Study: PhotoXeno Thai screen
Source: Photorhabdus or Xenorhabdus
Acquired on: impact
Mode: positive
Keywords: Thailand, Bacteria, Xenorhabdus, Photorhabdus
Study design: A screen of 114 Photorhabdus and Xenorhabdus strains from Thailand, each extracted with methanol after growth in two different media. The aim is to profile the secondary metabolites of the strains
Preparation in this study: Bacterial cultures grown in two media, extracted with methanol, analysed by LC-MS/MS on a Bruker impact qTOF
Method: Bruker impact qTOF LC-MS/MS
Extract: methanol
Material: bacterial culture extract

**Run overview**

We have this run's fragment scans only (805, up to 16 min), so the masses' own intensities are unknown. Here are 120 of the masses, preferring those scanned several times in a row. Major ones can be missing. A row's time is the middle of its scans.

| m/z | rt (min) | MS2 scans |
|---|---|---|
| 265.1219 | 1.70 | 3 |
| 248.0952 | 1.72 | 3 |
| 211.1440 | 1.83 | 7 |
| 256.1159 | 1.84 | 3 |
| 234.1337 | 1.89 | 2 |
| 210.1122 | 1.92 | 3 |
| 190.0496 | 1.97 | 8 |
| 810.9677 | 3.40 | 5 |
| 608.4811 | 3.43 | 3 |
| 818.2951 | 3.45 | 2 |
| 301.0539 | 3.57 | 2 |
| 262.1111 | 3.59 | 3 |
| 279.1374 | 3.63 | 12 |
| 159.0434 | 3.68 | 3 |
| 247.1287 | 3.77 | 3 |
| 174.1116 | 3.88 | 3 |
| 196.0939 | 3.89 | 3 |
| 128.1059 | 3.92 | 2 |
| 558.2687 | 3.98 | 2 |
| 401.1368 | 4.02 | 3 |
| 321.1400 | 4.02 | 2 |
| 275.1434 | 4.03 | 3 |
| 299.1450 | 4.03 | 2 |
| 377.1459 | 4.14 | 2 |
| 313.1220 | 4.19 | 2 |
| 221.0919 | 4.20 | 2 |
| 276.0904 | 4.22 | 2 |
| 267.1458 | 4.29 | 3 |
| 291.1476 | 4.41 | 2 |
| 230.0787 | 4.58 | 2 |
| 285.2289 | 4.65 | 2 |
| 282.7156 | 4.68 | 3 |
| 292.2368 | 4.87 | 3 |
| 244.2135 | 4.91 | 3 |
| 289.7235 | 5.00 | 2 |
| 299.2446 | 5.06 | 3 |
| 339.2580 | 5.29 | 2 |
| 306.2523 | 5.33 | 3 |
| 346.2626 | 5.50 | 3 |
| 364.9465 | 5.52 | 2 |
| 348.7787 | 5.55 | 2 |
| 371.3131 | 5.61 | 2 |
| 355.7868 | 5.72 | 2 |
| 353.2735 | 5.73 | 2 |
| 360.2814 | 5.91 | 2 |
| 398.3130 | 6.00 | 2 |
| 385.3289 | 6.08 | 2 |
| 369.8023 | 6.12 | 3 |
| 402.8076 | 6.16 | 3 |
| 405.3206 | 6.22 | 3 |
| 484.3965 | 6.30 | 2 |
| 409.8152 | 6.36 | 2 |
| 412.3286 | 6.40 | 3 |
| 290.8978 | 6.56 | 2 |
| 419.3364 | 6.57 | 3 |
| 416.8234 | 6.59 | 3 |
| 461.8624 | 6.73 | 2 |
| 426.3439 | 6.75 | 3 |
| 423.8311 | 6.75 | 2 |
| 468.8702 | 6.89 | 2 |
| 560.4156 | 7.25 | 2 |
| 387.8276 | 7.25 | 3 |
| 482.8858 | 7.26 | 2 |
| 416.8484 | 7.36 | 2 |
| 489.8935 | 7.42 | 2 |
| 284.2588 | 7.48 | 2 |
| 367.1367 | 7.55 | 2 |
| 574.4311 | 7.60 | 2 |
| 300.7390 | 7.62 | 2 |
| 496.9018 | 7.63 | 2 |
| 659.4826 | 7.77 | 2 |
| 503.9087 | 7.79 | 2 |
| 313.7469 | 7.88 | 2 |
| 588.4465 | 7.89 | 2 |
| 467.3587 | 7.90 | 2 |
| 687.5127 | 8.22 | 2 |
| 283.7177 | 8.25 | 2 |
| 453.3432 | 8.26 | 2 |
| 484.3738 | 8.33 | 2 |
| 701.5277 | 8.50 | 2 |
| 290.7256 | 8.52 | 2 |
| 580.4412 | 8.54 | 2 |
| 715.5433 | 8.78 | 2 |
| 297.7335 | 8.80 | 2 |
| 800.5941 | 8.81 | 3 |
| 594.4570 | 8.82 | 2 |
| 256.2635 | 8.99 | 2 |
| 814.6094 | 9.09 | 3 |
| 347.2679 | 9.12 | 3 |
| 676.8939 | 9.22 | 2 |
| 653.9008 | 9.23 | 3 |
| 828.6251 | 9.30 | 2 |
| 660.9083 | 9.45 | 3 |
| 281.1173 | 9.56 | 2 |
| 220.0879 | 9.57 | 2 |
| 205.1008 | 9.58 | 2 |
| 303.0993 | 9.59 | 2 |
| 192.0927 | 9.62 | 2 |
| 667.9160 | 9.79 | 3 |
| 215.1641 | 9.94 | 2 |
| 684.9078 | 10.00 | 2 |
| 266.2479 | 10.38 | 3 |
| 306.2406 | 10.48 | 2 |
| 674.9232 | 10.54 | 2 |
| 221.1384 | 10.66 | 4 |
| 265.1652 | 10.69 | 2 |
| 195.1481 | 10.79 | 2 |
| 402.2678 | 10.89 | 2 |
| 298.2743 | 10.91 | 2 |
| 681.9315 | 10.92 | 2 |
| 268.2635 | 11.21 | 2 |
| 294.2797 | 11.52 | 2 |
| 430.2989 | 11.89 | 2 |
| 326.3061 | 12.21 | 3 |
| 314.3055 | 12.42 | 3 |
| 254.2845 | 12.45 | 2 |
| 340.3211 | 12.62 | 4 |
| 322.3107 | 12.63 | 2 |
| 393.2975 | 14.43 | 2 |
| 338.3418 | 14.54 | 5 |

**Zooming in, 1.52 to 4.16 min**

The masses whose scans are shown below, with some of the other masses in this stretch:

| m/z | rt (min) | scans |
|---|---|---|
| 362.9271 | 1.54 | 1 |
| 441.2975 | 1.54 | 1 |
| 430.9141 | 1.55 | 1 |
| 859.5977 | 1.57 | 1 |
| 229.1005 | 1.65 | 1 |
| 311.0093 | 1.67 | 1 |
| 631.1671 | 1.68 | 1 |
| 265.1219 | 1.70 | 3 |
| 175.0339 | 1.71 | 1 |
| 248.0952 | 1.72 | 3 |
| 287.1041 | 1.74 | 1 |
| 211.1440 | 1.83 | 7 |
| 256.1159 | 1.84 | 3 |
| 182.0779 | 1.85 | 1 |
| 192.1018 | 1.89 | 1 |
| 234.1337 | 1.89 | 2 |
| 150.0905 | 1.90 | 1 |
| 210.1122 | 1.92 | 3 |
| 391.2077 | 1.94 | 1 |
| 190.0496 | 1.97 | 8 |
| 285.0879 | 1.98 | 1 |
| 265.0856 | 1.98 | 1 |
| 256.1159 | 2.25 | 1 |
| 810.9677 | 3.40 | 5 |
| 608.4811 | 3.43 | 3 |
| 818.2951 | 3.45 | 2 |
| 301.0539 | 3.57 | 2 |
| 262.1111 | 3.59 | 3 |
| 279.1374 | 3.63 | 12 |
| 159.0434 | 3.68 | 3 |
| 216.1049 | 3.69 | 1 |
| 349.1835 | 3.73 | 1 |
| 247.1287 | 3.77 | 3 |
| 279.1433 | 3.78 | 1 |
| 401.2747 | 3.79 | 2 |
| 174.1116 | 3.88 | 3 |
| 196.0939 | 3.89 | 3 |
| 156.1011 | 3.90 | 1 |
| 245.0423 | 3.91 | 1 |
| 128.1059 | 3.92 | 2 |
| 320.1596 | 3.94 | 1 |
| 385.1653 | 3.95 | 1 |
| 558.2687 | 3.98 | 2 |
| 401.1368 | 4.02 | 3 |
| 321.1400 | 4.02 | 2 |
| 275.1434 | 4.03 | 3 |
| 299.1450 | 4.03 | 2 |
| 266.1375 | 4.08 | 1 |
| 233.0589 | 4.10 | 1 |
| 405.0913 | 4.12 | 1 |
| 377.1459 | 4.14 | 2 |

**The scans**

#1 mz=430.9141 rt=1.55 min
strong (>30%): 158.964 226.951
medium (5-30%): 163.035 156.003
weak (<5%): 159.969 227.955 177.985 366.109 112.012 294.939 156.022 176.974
Reads as salt cluster ion. Estimated probability 0.95.

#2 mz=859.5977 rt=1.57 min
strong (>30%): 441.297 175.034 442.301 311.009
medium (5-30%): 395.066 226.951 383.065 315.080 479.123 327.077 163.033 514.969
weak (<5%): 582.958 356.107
Composition C52H84NaO8+; not identified further. This scan alone may not settle the call. Estimated probability 0.93.
Fragment ions:
- 175.034 C8H8NaO3+

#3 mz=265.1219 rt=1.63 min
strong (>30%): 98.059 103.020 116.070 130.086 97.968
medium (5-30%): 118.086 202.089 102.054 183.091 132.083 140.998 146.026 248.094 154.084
Ion formula probably C10H21N2O4S+. This scan alone may not settle the call. Estimated probability 0.72.
Fragment ions:
- 97.968 C3NOS+
- 98.059 C5H8NO+
- 102.054 C4H8NO2+
- 103.020 C4H7OS+
- 116.070 C5H10NO2+
- 118.086 C5H12NO2+
- 130.086 C6H12NO2+
- 132.083 C6H14NS+
- 146.026 C5H8NO2S+
- 154.084 C8H12NO2+
- 202.089 C9H16NO2S+ (CH5NO2 lost)
- 248.094 C10H18NO4S+ (NH3 lost)

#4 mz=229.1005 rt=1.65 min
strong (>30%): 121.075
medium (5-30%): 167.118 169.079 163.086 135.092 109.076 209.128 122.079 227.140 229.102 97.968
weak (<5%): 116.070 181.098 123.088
Precursor loses C2H4O2 to 169.079. Small ions: 109.076 C6H9N2+. Candidate ion formulas, none certain: C10H17N2O2S+, score 0.24. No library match.

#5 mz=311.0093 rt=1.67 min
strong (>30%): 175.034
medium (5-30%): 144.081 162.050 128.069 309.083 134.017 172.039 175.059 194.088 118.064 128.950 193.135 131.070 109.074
No formula scored well. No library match.

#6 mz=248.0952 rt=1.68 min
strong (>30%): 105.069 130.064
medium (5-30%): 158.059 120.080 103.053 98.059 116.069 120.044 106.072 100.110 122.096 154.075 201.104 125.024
Small ions: 116.069 C5H10NO2+, 100.110 C6H14N+. Candidate ion formulas, none certain: C10H18NO4S+, score 0.10. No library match.

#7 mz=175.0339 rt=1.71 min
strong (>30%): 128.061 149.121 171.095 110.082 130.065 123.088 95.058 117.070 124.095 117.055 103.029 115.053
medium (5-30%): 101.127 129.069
No formula scored well. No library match.

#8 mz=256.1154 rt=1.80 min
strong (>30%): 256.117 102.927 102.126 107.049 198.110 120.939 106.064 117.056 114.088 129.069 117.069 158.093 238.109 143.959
Small ions: 102.126 C6H16N+. No formula scored well. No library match.

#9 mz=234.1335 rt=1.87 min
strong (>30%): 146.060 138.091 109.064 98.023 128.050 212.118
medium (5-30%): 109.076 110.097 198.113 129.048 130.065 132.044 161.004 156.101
Ion formula probably C10H20NO5+. Estimated probability 0.51.
Fragment ions:
- 98.023 C4H4NO2+
- 109.064 C7H9O+
- 110.097 C7H12N+
- 128.050 C9H6N+
- 130.065 C9H8N+
- 132.044 C8H6NO+
- 138.091 C8H12NO+
- 146.060 C9H8NO+
- 156.101 C8H14NO2+ (C2H6O3 lost)
- 198.113 C10H16NO3+ (2 H2O lost)

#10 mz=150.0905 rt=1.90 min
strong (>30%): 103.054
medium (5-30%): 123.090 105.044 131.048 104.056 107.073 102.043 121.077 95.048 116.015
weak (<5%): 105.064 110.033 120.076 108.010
Ion formula probably C9H12NO+. Estimated probability 0.83.
Fragment ions:
- 95.048 C6H7O+ (C3H5N lost)
- 103.054 C8H7+ (CH5NO lost)

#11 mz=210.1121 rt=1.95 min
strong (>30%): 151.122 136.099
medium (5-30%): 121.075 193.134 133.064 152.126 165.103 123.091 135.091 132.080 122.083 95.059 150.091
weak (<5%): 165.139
Ion formula probably C11H16NO3+. This ion alone may not settle the call. Some main peaks are unassigned, so the spectrum may be mixed.

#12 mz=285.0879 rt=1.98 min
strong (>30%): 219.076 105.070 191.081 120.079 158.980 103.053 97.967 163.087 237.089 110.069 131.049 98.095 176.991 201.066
Small ions: 98.095 C6H12N+. Candidate ion formulas, none certain: C12H17N2O4S+, score 0.21. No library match.

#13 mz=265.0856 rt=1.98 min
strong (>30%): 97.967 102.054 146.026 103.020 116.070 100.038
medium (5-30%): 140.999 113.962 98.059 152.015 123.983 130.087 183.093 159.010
Small ions: 116.070 C5H10NO2+, 102.054 C4H8NO2+. No formula scored well. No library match.

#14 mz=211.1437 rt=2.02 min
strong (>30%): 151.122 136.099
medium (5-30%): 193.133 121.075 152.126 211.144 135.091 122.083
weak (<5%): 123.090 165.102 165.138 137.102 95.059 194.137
C11H19N2O2+; most likely C11H18N2O2 as [M+H]+. No structure assigned. Estimated probability 0.85.
Fragment ions:
- 121.075 C7H9N2+ (C4H10O2 lost)
- 123.090 C7H11N2+ (C4H8O2 lost)
- 135.091 C8H11N2+ (C3H8O2 lost)
- 151.122 C9H15N2+ (C2H4O2 lost)
- 165.102 C9H13N2O+ (C2H6O lost)
- 193.133 C11H17N2O+ (H2O lost)
- 211.144 C11H19N2O2+ precursor

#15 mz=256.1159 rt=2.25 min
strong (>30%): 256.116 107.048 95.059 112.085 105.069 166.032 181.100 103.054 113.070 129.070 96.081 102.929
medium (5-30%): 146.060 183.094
No formula scored well. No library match.

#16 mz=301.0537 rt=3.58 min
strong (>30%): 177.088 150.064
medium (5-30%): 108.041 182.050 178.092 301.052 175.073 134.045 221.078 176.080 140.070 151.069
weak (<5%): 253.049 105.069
Candidate ion formulas, none certain: C12H14ClN2O5+, score 0.12. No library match.

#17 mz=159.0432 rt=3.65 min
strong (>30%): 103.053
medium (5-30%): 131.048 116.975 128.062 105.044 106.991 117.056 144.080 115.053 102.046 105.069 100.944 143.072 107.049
C10H7O2+; most likely C10H6O2 as [M+H]+. No structure assigned. Estimated probability 0.89.
Chance of each structure for C10H6O2 [M+H]+:
- 25% 1,2-Naphthoquinone, O=C1C=Cc2ccccc2C1=O
- 10% 1,4-Naphthoquinone, O=C1C=CC(=O)c2ccccc21
- 6% 1-oxoindene-2-carbaldehyde, O=CC1=Cc2ccccc2C1=O
- 59% something else
Fragment ions:
- 103.053 C8H7+ (C2O2 lost)
- 115.053 C9H7+ (CO2 lost)
- 131.048 C9H7O+ (CO lost)

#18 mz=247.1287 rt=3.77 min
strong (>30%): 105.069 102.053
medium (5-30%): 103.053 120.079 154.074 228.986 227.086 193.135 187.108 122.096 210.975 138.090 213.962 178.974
Small ions: 102.053 C4H8NO2+. Candidate ion formulas, none certain: C10H19N2O5+, score 0.09. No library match.

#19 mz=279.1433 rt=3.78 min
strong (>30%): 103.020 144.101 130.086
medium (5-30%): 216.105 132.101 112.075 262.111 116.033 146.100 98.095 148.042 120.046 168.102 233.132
Small ions: 116.033 C4H6NO3+, 98.095 C6H12N+. No formula scored well. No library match.

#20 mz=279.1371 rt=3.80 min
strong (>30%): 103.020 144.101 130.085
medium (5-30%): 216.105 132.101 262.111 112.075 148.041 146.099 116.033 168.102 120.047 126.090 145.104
Precursor loses NH3 to 262.111. Small ions: 116.033 C4H6NO3+. Candidate ion formulas, none certain: C11H23N2O4S+, score 0.50. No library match.

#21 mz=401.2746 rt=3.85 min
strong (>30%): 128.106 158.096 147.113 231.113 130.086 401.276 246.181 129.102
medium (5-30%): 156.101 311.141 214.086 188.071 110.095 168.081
C19H37N4O5+; most likely C19H36N4O5 as [M+H]+. No structure assigned. Estimated probability 0.91. Class: Polypeptides. This scan alone may not settle the call.
Fragment ions:
- 110.095 C7H12N+
- 128.106 C7H14NO+
- 130.086 C6H12NO2+
- 147.113 C6H15N2O2+
- 156.101 C8H14NO2+
- 158.096 C11H12N+
- 168.081 C12H10N+
- 188.071 C11H10NO2+
- 214.086 C13H12NO2+
- 401.276 C19H37N4O5+ precursor

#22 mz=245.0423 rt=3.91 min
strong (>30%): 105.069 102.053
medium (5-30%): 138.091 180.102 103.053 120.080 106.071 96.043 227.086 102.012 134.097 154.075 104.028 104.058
Small ions: 102.053 C4H8NO2+. Candidate ion formulas, none certain: C8H10ClN4O3+, score 0.12. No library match.

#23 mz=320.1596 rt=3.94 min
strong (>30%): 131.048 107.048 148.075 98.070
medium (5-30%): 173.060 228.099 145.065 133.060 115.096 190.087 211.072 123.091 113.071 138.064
Ion formula probably C16H22N3O4+. Estimated probability 0.51.
Fragment ions:
- 98.070 C4H8N3+
- 107.048 C7H7O+
- 113.071 C5H9N2O+
- 123.091 C7H11N2+
- 131.048 C9H7O+
- 133.060 C4H9N2O3+
- 138.064 C6H8N3O+
- 145.065 C10H9O+
- 148.075 C9H10NO+
- 173.060 C11H9O2+
- 190.087 C11H12NO2+

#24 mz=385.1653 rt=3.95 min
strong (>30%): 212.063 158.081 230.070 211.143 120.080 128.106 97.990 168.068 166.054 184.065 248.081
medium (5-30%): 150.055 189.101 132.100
No formula scored well. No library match.

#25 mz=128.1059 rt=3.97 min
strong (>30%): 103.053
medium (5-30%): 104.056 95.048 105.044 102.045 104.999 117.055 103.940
Ion formula probably C7H14NO+. Some main peaks are unassigned, so the spectrum may be mixed.

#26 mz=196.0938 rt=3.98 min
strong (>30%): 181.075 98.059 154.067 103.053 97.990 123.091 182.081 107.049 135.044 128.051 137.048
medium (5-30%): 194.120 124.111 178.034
Ion formula probably C8H15NNaO3+. This ion alone may not settle the call. Some main peaks are unassigned, so the spectrum may be mixed.

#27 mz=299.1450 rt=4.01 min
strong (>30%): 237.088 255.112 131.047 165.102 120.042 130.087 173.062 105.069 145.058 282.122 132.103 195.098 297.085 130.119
Small ions: 132.103 C6H14NO2+. Candidate ion formulas, none certain: C16H19N4O2+, score 0.13. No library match.

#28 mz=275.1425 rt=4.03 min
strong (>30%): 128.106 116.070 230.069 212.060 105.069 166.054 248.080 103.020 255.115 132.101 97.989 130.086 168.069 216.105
Small ions: 116.070 C5H10NO2+. No formula scored well. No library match.

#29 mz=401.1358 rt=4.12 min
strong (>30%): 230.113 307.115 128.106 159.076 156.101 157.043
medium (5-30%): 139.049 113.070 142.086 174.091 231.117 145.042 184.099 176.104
No formula scored well. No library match.

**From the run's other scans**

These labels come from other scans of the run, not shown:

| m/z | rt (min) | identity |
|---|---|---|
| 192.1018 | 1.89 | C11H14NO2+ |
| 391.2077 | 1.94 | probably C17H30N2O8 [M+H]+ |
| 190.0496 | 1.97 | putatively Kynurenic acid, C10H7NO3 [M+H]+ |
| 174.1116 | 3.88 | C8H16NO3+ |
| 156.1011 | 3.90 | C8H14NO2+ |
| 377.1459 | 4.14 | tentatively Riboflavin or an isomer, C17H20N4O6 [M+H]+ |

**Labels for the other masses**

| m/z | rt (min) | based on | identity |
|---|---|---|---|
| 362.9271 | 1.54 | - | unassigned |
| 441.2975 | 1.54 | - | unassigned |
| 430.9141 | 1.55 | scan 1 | probably a salt cluster ion |
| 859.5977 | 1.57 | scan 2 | probably C52H84NaO8+ |
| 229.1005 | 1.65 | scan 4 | unassigned |
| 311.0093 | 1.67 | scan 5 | unassigned |
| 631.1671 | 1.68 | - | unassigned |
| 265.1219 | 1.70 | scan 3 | tentatively C10H21N2O4S+ |
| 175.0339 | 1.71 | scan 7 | unassigned |
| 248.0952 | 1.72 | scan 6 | unassigned |
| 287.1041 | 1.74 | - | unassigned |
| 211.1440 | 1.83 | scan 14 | probably C11H18N2O2 [M+H]+ |
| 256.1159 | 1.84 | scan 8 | unassigned |
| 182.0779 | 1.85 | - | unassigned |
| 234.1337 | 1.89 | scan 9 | tentatively C10H20NO5+ |
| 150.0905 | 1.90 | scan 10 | tentatively C9H12NO+ |
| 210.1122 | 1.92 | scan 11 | tentatively C11H16NO3+ (the spectrum may be mixed) |
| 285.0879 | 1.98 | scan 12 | unassigned |
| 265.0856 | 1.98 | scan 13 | unassigned |
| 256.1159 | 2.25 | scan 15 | unassigned |
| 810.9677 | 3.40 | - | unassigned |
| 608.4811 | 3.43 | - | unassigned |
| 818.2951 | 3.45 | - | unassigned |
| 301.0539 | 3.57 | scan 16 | unassigned |
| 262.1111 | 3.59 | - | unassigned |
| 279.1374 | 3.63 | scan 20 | unassigned |
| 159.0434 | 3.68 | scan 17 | probably C10H6O2 [M+H]+ |
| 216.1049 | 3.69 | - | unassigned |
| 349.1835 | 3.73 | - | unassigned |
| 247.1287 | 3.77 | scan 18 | unassigned |
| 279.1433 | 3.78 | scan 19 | unassigned |
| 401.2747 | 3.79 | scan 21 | probably C19H36N4O5 [M+H]+ |
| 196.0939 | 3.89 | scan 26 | tentatively C8H15NNaO3+ (the spectrum may be mixed) |
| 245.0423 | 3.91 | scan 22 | unassigned |
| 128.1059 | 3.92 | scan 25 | tentatively C7H14NO+ (the spectrum may be mixed) |
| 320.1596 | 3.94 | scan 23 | tentatively C16H22N3O4+ |
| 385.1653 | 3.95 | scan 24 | unassigned |
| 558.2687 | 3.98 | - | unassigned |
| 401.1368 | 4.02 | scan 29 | unassigned |
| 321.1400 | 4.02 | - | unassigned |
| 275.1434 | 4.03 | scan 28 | unassigned |
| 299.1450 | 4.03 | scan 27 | unassigned |
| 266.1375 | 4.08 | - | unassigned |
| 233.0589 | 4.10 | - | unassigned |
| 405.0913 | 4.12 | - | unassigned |